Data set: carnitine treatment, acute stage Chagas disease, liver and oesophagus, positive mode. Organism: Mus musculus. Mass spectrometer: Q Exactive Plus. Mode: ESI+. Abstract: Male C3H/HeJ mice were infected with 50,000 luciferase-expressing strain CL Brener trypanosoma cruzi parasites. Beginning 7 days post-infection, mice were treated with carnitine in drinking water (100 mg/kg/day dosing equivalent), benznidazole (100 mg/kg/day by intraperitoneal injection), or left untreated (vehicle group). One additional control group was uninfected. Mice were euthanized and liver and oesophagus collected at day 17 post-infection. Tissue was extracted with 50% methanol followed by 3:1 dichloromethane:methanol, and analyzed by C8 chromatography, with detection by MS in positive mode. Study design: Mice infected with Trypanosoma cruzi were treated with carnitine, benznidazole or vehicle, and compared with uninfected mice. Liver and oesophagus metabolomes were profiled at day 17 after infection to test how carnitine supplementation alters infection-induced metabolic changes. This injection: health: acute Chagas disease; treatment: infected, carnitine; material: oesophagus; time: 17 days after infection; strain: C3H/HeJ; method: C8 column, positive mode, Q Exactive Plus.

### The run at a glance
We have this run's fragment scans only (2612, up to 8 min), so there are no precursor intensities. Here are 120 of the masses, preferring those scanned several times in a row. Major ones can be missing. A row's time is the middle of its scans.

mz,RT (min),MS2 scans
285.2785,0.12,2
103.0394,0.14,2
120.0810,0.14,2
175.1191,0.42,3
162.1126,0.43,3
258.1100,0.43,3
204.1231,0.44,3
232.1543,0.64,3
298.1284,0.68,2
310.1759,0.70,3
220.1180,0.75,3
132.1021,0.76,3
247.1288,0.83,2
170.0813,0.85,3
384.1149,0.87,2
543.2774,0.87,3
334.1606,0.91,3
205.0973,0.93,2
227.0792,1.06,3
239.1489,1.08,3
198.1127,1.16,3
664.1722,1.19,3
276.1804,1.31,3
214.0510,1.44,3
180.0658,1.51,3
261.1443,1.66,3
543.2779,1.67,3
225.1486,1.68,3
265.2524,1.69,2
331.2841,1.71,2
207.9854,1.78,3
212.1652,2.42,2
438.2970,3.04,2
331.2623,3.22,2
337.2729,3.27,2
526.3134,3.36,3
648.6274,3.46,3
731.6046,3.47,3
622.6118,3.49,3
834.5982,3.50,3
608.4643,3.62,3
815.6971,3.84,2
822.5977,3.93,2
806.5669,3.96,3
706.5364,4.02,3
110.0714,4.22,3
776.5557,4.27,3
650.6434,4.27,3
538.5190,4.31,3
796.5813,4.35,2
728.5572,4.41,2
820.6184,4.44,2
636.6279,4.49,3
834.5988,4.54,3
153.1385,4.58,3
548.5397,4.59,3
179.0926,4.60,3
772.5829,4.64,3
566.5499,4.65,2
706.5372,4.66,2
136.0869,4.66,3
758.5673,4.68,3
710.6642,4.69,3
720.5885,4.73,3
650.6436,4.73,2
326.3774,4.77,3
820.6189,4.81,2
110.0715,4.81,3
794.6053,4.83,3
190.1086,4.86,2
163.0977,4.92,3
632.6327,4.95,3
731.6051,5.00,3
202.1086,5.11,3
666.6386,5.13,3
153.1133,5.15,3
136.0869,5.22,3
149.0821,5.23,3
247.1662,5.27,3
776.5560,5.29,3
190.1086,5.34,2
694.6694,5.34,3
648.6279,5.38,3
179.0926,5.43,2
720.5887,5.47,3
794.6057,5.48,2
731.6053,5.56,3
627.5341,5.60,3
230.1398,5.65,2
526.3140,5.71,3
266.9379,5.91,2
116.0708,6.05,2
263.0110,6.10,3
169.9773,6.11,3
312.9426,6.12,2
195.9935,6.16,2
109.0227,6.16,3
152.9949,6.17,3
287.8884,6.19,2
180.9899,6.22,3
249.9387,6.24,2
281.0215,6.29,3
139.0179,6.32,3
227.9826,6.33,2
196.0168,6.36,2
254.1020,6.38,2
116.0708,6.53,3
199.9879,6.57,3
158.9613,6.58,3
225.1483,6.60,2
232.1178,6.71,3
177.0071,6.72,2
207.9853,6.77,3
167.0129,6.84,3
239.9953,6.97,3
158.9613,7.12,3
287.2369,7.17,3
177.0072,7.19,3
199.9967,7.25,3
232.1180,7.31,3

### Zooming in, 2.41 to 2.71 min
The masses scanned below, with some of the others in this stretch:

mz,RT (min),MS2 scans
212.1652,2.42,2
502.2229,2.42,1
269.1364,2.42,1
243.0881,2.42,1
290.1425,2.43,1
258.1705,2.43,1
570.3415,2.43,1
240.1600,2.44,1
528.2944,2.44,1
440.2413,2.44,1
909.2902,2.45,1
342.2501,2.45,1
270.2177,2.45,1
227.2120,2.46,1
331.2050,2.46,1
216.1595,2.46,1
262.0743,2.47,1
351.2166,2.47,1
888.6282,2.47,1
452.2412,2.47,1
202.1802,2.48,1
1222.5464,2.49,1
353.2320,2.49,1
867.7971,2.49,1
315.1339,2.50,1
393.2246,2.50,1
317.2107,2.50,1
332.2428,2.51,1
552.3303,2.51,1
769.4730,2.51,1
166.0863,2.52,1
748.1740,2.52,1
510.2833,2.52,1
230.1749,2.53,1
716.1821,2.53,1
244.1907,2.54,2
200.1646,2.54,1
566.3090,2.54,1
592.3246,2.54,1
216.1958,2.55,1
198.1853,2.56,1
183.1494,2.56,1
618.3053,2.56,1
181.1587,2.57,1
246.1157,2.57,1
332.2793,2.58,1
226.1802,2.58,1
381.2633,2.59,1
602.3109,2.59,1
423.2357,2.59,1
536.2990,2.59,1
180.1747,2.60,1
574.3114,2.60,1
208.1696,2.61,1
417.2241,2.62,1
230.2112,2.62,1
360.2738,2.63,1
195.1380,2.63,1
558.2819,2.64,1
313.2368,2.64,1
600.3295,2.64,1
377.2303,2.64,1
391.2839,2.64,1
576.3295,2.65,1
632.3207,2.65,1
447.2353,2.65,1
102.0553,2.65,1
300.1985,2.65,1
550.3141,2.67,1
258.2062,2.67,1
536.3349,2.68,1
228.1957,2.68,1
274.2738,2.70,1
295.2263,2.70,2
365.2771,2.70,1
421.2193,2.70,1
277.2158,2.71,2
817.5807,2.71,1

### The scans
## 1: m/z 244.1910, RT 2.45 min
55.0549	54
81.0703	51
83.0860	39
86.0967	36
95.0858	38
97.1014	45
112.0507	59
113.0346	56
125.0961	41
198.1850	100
Tentative composition C13H26NO3+. Confidence 0.52.
Peak formulas, by exact mass:
m/z 55.0549 C4H7+
m/z 81.0703 C6H9+
m/z 83.0860 C6H11+
m/z 86.0967 C5H12N+
m/z 95.0858 C7H11+
m/z 97.1014 C7H13+
m/z 125.0961 C8H13O+
m/z 198.1850 C12H24NO+ (loss of CH2O2)

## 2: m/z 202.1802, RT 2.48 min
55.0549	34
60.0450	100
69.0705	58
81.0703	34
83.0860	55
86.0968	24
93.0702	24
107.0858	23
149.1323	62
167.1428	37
Tentative composition C11H24NO2+. Confidence 0.74.
Peak formulas, by exact mass:
m/z 55.0549 C4H7+
m/z 60.0450 C2H6NO+
m/z 69.0705 C5H9+
m/z 81.0703 C6H9+
m/z 83.0860 C6H11+
m/z 86.0968 C5H12N+
m/z 93.0702 C7H9+
m/z 107.0858 C8H11+
m/z 149.1323 C11H17+ (loss of 2 H2O + NH3)
m/z 167.1428 C11H19O+ (loss of H2O + NH3)

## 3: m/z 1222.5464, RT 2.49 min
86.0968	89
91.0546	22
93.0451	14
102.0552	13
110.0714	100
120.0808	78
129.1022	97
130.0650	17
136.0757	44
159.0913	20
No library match. No formula scored well. Fragments with one fitting formula: 159.0913 C10H11N2+, 130.0650 C9H8N+, 120.0808 C8H10N+, 110.0714 C5H8N3+, 102.0552 C4H8NO2+, 93.0451 C5H5N2+, 91.0546 C7H7+, 86.0968 C5H12N+. Commonly read as 159.0913 (tryptophan immonium), 130.0650 (indole methylene), 120.0808 (phenylalanine immonium), though other structures fit.

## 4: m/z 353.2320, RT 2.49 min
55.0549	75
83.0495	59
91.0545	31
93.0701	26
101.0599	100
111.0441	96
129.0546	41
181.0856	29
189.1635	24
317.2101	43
Ion formula C20H33O5+; adduct and structure open. Confidence 1.00.
Peak formulas, by exact mass:
m/z 55.0549 C4H7+
m/z 83.0495 C5H7O+
m/z 91.0545 C7H7+
m/z 93.0701 C7H9+
m/z 101.0599 C5H9O2+
m/z 111.0441 C6H7O2+
m/z 129.0546 C6H9O3+
m/z 181.0856 C10H13O3+
m/z 189.1635 C14H21+
m/z 317.2101 C20H29O3+ (loss of 2 H2O)

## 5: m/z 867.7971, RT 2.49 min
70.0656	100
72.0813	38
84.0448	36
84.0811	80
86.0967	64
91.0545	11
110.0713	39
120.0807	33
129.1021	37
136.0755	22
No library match. No formula scored well. Fragments with one fitting formula: 120.0807 C8H10N+, 110.0713 C5H8N3+, 91.0545 C7H7+, 86.0967 C5H12N+, 84.0811 C5H10N+, 84.0448 C4H6NO+, 72.0813 C4H10N+, 70.0656 C4H8N+. Commonly read as 120.0807 (phenylalanine immonium), 110.0713 (histidine immonium), 86.0967 (leucine or isoleucine immonium), though other structures fit.

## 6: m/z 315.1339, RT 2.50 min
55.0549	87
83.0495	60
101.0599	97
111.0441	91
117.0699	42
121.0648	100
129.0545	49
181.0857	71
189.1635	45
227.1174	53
C17H19N2O4+; most likely C17H18N2O4 as [M+H]+. No structure assigned. A better scan would help confirm this. Confidence 0.74.
Structure candidates for C17H18N2O4 [M+H]+, most likely first:
C=CC1=C(C)C(=O)NC1=Cc1[nH]c(C=O)c(CCC(=O)O)c1C 0.20
C=CC1=C(C)C(=Cc2[nH]c(C=O)c(CCC(=O)O)c2C)NC1=O 0.04
not listed 0.76
Peak formulas, by exact mass:
m/z 55.0549 C4H7+
m/z 83.0495 C5H7O+
m/z 101.0599 C5H9O2+
m/z 111.0441 C6H7O2+
m/z 117.0699 C9H9+
m/z 121.0648 C8H9O+
m/z 129.0545 C6H9O3+
m/z 181.0857 C10H13O3+
m/z 227.1174 C14H15N2O+ (loss of C3H4O3)

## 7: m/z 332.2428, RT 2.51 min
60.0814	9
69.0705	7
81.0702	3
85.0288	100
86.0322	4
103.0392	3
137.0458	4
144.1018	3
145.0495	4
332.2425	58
Level 3: CAR 10:0;O | C17H33NO5 | [M+H]+.
Peak formulas, by exact mass:
m/z 60.0814 C3H10N+
m/z 69.0705 C5H9+
m/z 85.0288 C4H5O2+
m/z 145.0495 C6H9O4+
m/z 332.2425 precursor

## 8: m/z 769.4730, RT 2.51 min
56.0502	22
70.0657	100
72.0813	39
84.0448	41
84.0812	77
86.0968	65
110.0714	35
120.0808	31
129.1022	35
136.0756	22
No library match. No formula scored well. Fragments with one fitting formula: 120.0808 C8H10N+, 110.0714 C5H8N3+, 86.0968 C5H12N+, 84.0812 C5H10N+, 84.0448 C4H6NO+, 72.0813 C4H10N+, 70.0657 C4H8N+, 56.0502 C3H6N+. Commonly read as 120.0808 (phenylalanine immonium), 110.0714 (histidine immonium), 86.0968 (leucine or isoleucine immonium), though other structures fit.

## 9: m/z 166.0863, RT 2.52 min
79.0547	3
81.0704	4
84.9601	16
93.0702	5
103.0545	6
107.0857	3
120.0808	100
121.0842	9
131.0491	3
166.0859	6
C9H12NO2+; most likely C9H11NO2 as [M+H]+. No structure assigned. Confidence 0.97.
Structure candidates for C9H11NO2 [M+H]+, most likely first:
Phenylalanine, NC(Cc1ccccc1)C(=O)O 0.49
not listed 0.51
Peak formulas, by exact mass:
m/z 93.0702 C7H9+ (loss of C2H3NO2)
m/z 103.0545 C8H7+ (loss of CH5NO2)
m/z 120.0808 C8H10N+ (loss of CH2O2)
m/z 166.0859 precursor

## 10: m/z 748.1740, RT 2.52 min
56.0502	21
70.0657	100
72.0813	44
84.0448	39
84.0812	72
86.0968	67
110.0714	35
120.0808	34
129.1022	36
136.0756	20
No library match. No formula scored well. Fragments with one fitting formula: 120.0808 C8H10N+, 110.0714 C5H8N3+, 86.0968 C5H12N+, 84.0812 C5H10N+, 84.0448 C4H6NO+, 72.0813 C4H10N+, 70.0657 C4H8N+, 56.0502 C3H6N+. Commonly read as 120.0808 (phenylalanine immonium), 110.0714 (histidine immonium), 86.0968 (leucine or isoleucine immonium), though other structures fit.

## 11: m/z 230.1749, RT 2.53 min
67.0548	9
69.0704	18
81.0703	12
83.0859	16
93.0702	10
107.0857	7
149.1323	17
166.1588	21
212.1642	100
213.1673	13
C12H24NO3+; most likely C12H23NO3 as [M+H]+. No structure assigned. Confidence 0.96. Likely class: Fatty Acyls.
Structure candidates for C12H23NO3 [M+H]+, most likely first:
12-amino-12-oxododecanoic acid, NC(=O)CCCCCCCCCCC(=O)O (in silico) 0.21
not listed 0.79
Peak formulas, by exact mass:
m/z 67.0548 C5H7+
m/z 69.0704 C5H9+
m/z 81.0703 C6H9+
m/z 83.0859 C6H11+
m/z 93.0702 C7H9+
m/z 107.0857 C8H11+
m/z 149.1323 C11H17+
m/z 166.1588 C11H20N+ (loss of CH2O2 + H2O)
m/z 212.1642 C12H22NO2+ (loss of H2O)

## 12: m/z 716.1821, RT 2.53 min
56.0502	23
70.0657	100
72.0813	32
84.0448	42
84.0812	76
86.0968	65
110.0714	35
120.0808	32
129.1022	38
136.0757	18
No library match. No formula scored well. Fragments with one fitting formula: 120.0808 C8H10N+, 110.0714 C5H8N3+, 86.0968 C5H12N+, 84.0812 C5H10N+, 84.0448 C4H6NO+, 72.0813 C4H10N+, 70.0657 C4H8N+, 56.0502 C3H6N+. Commonly read as 120.0808 (phenylalanine immonium), 110.0714 (histidine immonium), 86.0968 (leucine or isoleucine immonium), though other structures fit.

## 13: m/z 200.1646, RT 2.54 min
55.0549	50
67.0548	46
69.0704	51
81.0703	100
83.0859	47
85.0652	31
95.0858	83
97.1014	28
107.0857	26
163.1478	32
C11H22NO2+; most likely C11H18O2 as [M+NH4]+. No structure assigned. Confidence 0.75.
Peak formulas, by exact mass:
m/z 55.0549 C4H7+
m/z 67.0548 C5H7+
m/z 69.0704 C5H9+
m/z 81.0703 C6H9+
m/z 83.0859 C6H11+
m/z 85.0652 C5H9O+
m/z 95.0858 C7H11+
m/z 97.1014 C7H13+
m/z 107.0857 C8H11+

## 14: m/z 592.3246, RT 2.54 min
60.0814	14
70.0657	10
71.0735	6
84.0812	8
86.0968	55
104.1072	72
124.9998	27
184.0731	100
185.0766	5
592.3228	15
Tentatively 2-(prostaglandin H2)-glycero-3-phosphocholine, CCCCCC(O)C=CC1C2CC(OO2)C1CC=CCCCC(=O)OC(CO)COP(=O)([O-])OCC[N+](C)(C)C or a related isomer (C28H50NO10P, [M+H]+). Confidence 0.52. Likely class: Fatty Acyls.
Structure candidates for C28H50NO10P [M+H]+, most likely first:
2-(prostaglandin H2)-glycero-3-phosphocholine, CCCCCC(O)C=CC1C2CC(OO2)C1CC=CCCCC(=O)OC(CO)COP(=O)([O-])OCC[N+](C)(C)C 0.17
2-(prostaglandin E2)-glycero-3-phosphocholine, CCCCCC(O)C=CC1C(O)CC(=O)C1CC=CCCCC(=O)OC(CO)COP(=O)([O-])OCC[N+](C)(C)C 0.12
not listed 0.71
Peak formulas, by exact mass:
m/z 60.0814 C3H10N+
m/z 70.0657 C4H8N+
m/z 84.0812 C5H10N+
m/z 86.0968 C5H12N+
m/z 104.1072 C5H14NO+
m/z 124.9998 C2H6O4P+
m/z 184.0731 C5H15NO4P+
m/z 592.3228 precursor

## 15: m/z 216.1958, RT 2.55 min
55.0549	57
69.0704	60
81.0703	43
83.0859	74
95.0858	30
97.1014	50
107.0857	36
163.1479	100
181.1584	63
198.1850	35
Ion formula C12H26NO2+; adduct and structure open. Confidence 1.00. Likely class: Fatty Acyls.
Peak formulas, by exact mass:
m/z 55.0549 C4H7+
m/z 69.0704 C5H9+
m/z 81.0703 C6H9+
m/z 83.0859 C6H11+
m/z 95.0858 C7H11+
m/z 97.1014 C7H13+
m/z 107.0857 C8H11+
m/z 163.1479 C12H19+ (loss of 2 H2O + NH3)
m/z 181.1584 C12H21O+ (loss of H2O + NH3)
m/z 198.1850 C12H24NO+ (loss of H2O)

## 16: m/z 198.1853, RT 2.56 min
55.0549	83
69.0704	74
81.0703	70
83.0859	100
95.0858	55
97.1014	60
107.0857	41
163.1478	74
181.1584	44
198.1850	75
Ion formula C12H24NO+; adduct and structure open. Confidence 1.00. Likely class: Fatty Acyls.
Peak formulas, by exact mass:
m/z 55.0549 C4H7+
m/z 69.0704 C5H9+
m/z 81.0703 C6H9+
m/z 83.0859 C6H11+
m/z 95.0858 C7H11+
m/z 97.1014 C7H13+
m/z 107.0857 C8H11+
m/z 163.1478 C12H19+ (loss of H2O + NH3)
m/z 181.1584 C12H21O+ (loss of NH3)
m/z 198.1850 precursor

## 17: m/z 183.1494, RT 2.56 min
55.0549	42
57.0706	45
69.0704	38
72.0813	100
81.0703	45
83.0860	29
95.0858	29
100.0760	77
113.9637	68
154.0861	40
Ion formula C10H19N2O+; adduct and structure open. Confidence 0.91.
Peak formulas, by exact mass:
m/z 55.0549 C4H7+
m/z 57.0706 C4H9+
m/z 69.0704 C5H9+
m/z 72.0813 C4H10N+
m/z 81.0703 C6H9+
m/z 83.0860 C6H11+
m/z 95.0858 C7H11+ (loss of C3H8N2O)
m/z 100.0760 C5H10NO+ (loss of C5H9N)

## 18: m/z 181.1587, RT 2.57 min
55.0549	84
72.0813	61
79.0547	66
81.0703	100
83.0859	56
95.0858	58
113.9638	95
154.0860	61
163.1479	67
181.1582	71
Ion formula C12H21O+; adduct and structure open. Confidence 1.00.
Peak formulas, by exact mass:
m/z 55.0549 C4H7+
m/z 79.0547 C6H7+
m/z 81.0703 C6H9+
m/z 83.0859 C6H11+ (loss of C6H10O)
m/z 95.0858 C7H11+ (loss of C5H10O)
m/z 163.1479 C12H19+ (loss of H2O)
m/z 181.1582 precursor

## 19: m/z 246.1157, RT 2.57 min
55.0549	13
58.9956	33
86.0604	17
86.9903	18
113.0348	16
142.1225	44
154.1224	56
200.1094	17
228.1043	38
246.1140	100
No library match. No formula scored well. Fragments with one fitting formula: 86.0604 C4H8NO+, 55.0549 C4H7+.

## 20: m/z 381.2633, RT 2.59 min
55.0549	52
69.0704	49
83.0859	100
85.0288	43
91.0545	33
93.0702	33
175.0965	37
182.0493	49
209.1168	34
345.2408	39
Tentative composition C22H37O5+. Confidence 0.71.
Peak formulas, by exact mass:
m/z 55.0549 C4H7+
m/z 69.0704 C5H9+
m/z 83.0859 C6H11+
m/z 85.0288 C4H5O2+
m/z 91.0545 C7H7+
m/z 93.0702 C7H9+
m/z 175.0965 C8H15O4+
m/z 209.1168 C12H17O3+

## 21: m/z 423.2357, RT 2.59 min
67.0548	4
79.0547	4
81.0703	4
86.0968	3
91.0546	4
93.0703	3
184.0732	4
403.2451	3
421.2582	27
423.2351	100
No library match. No formula scored well. Fragments with one fitting formula: 93.0703 C7H9+, 91.0546 C7H7+, 86.0968 C5H12N+, 81.0703 C6H9+, 79.0547 C6H7+, 67.0548 C5H7+.

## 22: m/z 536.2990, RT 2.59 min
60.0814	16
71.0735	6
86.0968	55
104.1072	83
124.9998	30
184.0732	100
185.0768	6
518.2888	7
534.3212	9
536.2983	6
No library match. Tentative formulas, best first: C25H47NO9P+, score 0.64. The first would be C25H46NO9P as [M+H]+. If C25H47NO9P+: assigned product ions: 518.2888 C25H45NO8P+, 184.0732 C5H15NO4P+, 124.9998 C2H6O4P+, 104.1072 C5H14NO+, 86.0968 C5H12N+, 60.0814 C3H10N+.

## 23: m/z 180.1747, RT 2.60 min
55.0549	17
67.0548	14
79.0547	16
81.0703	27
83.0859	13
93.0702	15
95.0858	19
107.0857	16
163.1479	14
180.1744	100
Ion formula C12H22N+; adduct and structure open. Confidence 1.00.
Peak formulas, by exact mass:
m/z 55.0549 C4H7+
m/z 67.0548 C5H7+
m/z 79.0547 C6H7+
m/z 81.0703 C6H9+ (loss of C6H13N)
m/z 83.0859 C6H11+ (loss of C6H11N)
m/z 93.0702 C7H9+ (loss of C5H13N)
m/z 95.0858 C7H11+ (loss of C5H11N)
m/z 107.0857 C8H11+ (loss of C4H11N)
m/z 163.1479 C12H19+ (loss of NH3)
m/z 180.1744 precursor

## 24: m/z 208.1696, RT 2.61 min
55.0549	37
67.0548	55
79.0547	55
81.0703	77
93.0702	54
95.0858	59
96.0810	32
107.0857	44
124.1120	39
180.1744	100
Ion formula C13H22NO+; adduct and structure open. Confidence 0.97.
Peak formulas, by exact mass:
m/z 55.0549 C4H7+
m/z 67.0548 C5H7+
m/z 79.0547 C6H7+
m/z 81.0703 C6H9+
m/z 93.0702 C7H9+
m/z 95.0858 C7H11+
m/z 96.0810 C6H10N+
m/z 107.0857 C8H11+
m/z 124.1120 C8H14N+ (loss of C5H8O)
m/z 180.1744 C12H22N+ (loss of CO)

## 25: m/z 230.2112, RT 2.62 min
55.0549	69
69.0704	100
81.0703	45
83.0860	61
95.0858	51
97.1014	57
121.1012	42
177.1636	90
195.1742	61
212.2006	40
C13H28NO2+; most likely C13H27NO2 as [M+H]+. No structure assigned. Confidence 0.82. Likely class: Fatty Acyls.
Structure candidates for C13H27NO2 [M+H]+, most likely first:
NC(=O)CCCCCCCCCCCCO (in silico) 0.07
13-amino-tridecanoic acid, NCCCCCCCCCCCCC(=O)O 0.05
12-aminotridecanoic acid, CC(N)CCCCCCCCCCC(=O)O 0.05
not listed 0.83
Peak formulas, by exact mass:
m/z 55.0549 C4H7+
m/z 69.0704 C5H9+
m/z 81.0703 C6H9+
m/z 83.0860 C6H11+
m/z 95.0858 C7H11+
m/z 97.1014 C7H13+
m/z 121.1012 C9H13+
m/z 177.1636 C13H21+ (loss of 2 H2O + NH3)
m/z 195.1742 C13H23O+ (loss of H2O + NH3)
m/z 212.2006 C13H26NO+ (loss of H2O)

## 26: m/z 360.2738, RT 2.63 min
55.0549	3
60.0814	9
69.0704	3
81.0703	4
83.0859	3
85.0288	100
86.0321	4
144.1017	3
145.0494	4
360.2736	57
Fragments are those of a acylcarnitine. Mass fits CAR 12:0;O, C19H37NO5, as [M+H]+. Only the carbons, unsaturation and extra oxygens of the chain are known.
Peak formulas, by exact mass:
m/z 60.0814 C3H10N+
m/z 85.0288 C4H5O2+
m/z 360.2736 precursor

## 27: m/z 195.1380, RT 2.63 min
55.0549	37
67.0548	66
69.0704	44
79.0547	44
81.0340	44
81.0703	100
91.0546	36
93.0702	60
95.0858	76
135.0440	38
The ion is best explained as C12H19O2+.
Peak formulas, by exact mass:
m/z 55.0549 C4H7+
m/z 67.0548 C5H7+
m/z 69.0704 C5H9+
m/z 79.0547 C6H7+
m/z 81.0340 C5H5O+
m/z 81.0703 C6H9+
m/z 91.0546 C7H7+
m/z 93.0702 C7H9+
m/z 95.0858 C7H11+

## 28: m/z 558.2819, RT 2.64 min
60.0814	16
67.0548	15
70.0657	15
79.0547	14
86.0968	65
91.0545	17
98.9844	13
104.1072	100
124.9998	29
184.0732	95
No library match. No formula scored well. Fragments with one fitting formula: 104.1072 C5H14NO+, 91.0545 C7H7+, 86.0968 C5H12N+, 79.0547 C6H7+, 70.0657 C4H8N+, 67.0548 C5H7+, 60.0814 C3H10N+. Commonly read as 104.1072 (choline), 91.0545 (benzyl or tropylium), though other structures fit.

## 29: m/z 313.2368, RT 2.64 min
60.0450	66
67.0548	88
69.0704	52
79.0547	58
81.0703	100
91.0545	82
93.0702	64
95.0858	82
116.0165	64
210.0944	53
Ion formula C18H33O4+; adduct and structure open. Confidence 1.00. Likely class: Fatty Acyls.
Peak formulas, by exact mass:
m/z 67.0548 C5H7+
m/z 69.0704 C5H9+
m/z 79.0547 C6H7+
m/z 81.0703 C6H9+
m/z 91.0545 C7H7+
m/z 93.0702 C7H9+
m/z 95.0858 C7H11+

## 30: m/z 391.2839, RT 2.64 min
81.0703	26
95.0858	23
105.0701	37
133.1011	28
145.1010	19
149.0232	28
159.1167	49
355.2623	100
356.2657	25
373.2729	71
C24H39O4+; most likely C24H38O4 as [M+H]+. No structure assigned. Confidence 0.80. Likely class: Steroids and steroid derivatives.
Structure candidates for C24H38O4 [M+H]+, most likely first:
CC(CCC(=O)O)C1CCC2C3CC(=O)C4CC(O)CCC4(C)C3CCC12C 0.09
3beta,7beta-Dihydroxychol-5-en-24-oic Acid, CC(CCC(=O)O)C1CCC2C3C(O)C=C4CC(O)CCC4(C)C3CCC12C 0.05
not listed 0.86
Peak formulas, by exact mass:
m/z 81.0703 C6H9+
m/z 95.0858 C7H11+
m/z 105.0701 C8H9+
m/z 133.1011 C10H13+
m/z 145.1010 C11H13+
m/z 149.0232 C8H5O3+
m/z 159.1167 C12H15+
m/z 355.2623 C24H35O2+ (loss of 2 H2O)
m/z 373.2729 C24H37O3+ (loss of H2O)

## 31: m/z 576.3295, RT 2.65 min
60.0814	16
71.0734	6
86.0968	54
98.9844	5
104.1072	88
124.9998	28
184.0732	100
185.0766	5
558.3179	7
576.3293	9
C28H51NO9P+; most likely C28H50NO9P as [M+H]+. No structure assigned. Confidence 0.97. Likely class: Glycerophospholipids.
Peak formulas, by exact mass:
m/z 60.0814 C3H10N+
m/z 86.0968 C5H12N+
m/z 98.9844 H4O4P+
m/z 104.1072 C5H14NO+
m/z 124.9998 C2H6O4P+
m/z 184.0732 C5H15NO4P+
m/z 558.3179 C28H49NO8P+ (loss of H2O)
m/z 576.3293 precursor

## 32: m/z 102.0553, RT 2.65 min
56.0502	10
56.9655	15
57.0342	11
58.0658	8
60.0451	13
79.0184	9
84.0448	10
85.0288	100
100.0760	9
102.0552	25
Ion formula C4H8NO2+; adduct and structure open. Confidence 0.92.
Peak formulas, by exact mass:
m/z 56.0502 C3H6N+ (loss of CH2O2)
m/z 57.0342 C3H5O+ (loss of CH3NO)
m/z 58.0658 C3H8N+ (loss of CO2)
m/z 60.0451 C2H6NO+ (loss of C2H2O)
m/z 84.0448 C4H6NO+ (loss of H2O)
m/z 85.0288 C4H5O2+ (loss of NH3)
m/z 102.0552 precursor

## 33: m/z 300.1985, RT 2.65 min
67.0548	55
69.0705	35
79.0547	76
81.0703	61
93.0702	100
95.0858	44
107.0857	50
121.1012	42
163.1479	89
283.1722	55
Ion formula C16H30NO2S+; adduct and structure open. Confidence 0.95.
Peak formulas, by exact mass:
m/z 67.0548 C5H7+
m/z 69.0705 C5H9+
m/z 79.0547 C6H7+
m/z 81.0703 C6H9+
m/z 93.0702 C7H9+
m/z 95.0858 C7H11+
m/z 107.0857 C8H11+
m/z 121.1012 C9H13+
m/z 163.1479 C12H19+
m/z 283.1722 C16H27O2S+ (loss of NH3)

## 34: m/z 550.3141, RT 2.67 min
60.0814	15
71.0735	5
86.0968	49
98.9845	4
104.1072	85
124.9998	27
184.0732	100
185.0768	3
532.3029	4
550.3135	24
Ion formula C26H49NO9P+; adduct and structure open. Confidence 0.93. Likely class: Glycerophospholipids.
Peak formulas, by exact mass:
m/z 60.0814 C3H10N+
m/z 86.0968 C5H12N+
m/z 104.1072 C5H14NO+
m/z 124.9998 C2H6O4P+
m/z 184.0732 C5H15NO4P+
m/z 532.3029 C26H47NO8P+ (loss of H2O)
m/z 550.3135 precursor

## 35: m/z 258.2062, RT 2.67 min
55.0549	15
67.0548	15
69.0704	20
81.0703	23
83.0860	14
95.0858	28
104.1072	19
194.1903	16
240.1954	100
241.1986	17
C14H28NO3+; most likely C14H27NO3 as [M+H]+. No structure assigned. Confidence 0.95. Likely class: Fatty Acyls.
Structure candidates for C14H27NO3 [M+H]+, most likely first:
14-amino-14-oxotetradecanoic acid, NC(=O)CCCCCCCCCCCCC(=O)O (in silico) 0.16
not listed 0.84
Peak formulas, by exact mass:
m/z 55.0549 C4H7+
m/z 67.0548 C5H7+
m/z 69.0704 C5H9+
m/z 81.0703 C6H9+
m/z 83.0860 C6H11+
m/z 95.0858 C7H11+
m/z 104.1072 C5H14NO+
m/z 194.1903 C13H24N+ (loss of CH2O2 + H2O)
m/z 240.1954 C14H26NO2+ (loss of H2O)

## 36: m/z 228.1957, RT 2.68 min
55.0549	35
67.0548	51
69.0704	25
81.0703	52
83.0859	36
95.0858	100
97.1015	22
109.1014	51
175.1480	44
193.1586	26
Ion formula C13H26NO2+; adduct and structure open. Confidence 0.90.
Peak formulas, by exact mass:
m/z 55.0549 C4H7+
m/z 67.0548 C5H7+
m/z 69.0704 C5H9+
m/z 81.0703 C6H9+
m/z 83.0859 C6H11+
m/z 95.0858 C7H11+
m/z 97.1015 C7H13+
m/z 109.1014 C8H13+
m/z 175.1480 C13H19+ (loss of 2 H2O + NH3)
m/z 193.1586 C13H21O+ (loss of H2O + NH3)

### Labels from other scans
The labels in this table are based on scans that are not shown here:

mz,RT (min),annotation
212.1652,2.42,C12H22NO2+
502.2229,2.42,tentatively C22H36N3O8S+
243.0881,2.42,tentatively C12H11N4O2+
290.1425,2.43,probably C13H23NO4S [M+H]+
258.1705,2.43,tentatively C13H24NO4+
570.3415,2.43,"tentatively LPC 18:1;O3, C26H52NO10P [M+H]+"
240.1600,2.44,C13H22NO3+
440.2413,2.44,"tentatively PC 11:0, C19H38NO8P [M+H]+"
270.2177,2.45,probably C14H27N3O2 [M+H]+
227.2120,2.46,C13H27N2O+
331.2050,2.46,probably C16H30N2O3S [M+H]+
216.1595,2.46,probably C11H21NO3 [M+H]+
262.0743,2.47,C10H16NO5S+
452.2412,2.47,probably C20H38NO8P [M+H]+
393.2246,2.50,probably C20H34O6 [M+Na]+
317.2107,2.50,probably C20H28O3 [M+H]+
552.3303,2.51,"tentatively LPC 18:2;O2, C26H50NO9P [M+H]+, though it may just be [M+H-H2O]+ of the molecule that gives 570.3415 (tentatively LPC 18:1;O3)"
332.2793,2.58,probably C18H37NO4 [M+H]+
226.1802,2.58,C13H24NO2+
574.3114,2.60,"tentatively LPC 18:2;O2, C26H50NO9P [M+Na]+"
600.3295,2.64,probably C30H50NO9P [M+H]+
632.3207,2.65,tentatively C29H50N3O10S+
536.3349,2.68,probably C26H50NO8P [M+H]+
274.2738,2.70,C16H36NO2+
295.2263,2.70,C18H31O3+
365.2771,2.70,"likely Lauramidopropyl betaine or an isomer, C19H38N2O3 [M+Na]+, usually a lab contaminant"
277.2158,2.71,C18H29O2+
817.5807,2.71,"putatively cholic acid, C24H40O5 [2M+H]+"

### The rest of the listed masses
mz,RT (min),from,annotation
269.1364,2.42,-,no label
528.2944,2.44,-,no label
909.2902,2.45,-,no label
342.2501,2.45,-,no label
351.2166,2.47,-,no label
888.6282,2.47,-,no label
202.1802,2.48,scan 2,tentatively C11H24NO2+
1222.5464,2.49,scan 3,no label
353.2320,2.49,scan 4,C20H33O5+
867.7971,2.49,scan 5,no label
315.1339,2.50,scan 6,probably C17H18N2O4 [M+H]+
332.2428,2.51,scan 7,"CAR 10:0;O, C17H33NO5 [M+H]+"
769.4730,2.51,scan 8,no label
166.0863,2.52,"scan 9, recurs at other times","probably C9H11NO2 [M+H]+ (perhaps background, or a peak's tail)"
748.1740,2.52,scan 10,no label
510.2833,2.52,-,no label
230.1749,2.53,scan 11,probably C12H23NO3 [M+H]+
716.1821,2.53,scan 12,no label
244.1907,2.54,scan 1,tentatively C13H26NO3+
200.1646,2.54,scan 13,probably C11H18O2 [M+NH4]+
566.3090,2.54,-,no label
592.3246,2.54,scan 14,"tentatively 2-(prostaglandin H2)-glycero-3-phosphocholine or an isomer, C28H50NO10P [M+H]+"
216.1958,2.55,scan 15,C12H26NO2+
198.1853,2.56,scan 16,C12H24NO+
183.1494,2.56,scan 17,C10H19N2O+
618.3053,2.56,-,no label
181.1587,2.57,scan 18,C12H21O+
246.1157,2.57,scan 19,no label
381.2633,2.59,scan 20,tentatively C22H37O5+
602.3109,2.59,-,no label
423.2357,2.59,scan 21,no label
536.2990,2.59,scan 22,no label
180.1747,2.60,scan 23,C12H22N+
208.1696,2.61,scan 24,C13H22NO+
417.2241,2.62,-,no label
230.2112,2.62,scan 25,probably C13H27NO2 [M+H]+
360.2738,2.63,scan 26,"CAR 12:0;O, C19H37NO5 [M+H]+"
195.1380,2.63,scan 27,C12H19O2+
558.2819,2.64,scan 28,no label
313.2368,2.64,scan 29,C18H33O4+
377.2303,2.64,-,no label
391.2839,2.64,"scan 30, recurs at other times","probably C24H38O4 [M+H]+ (perhaps background, or a peak's tail)"
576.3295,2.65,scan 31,probably C28H50NO9P [M+H]+
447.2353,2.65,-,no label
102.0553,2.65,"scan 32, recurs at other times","C4H8NO2+ (perhaps background, or a peak's tail)"
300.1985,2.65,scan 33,C16H30NO2S+
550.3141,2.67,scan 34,C26H49NO9P+
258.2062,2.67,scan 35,probably C14H27NO3 [M+H]+
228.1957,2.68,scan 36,C13H26NO2+
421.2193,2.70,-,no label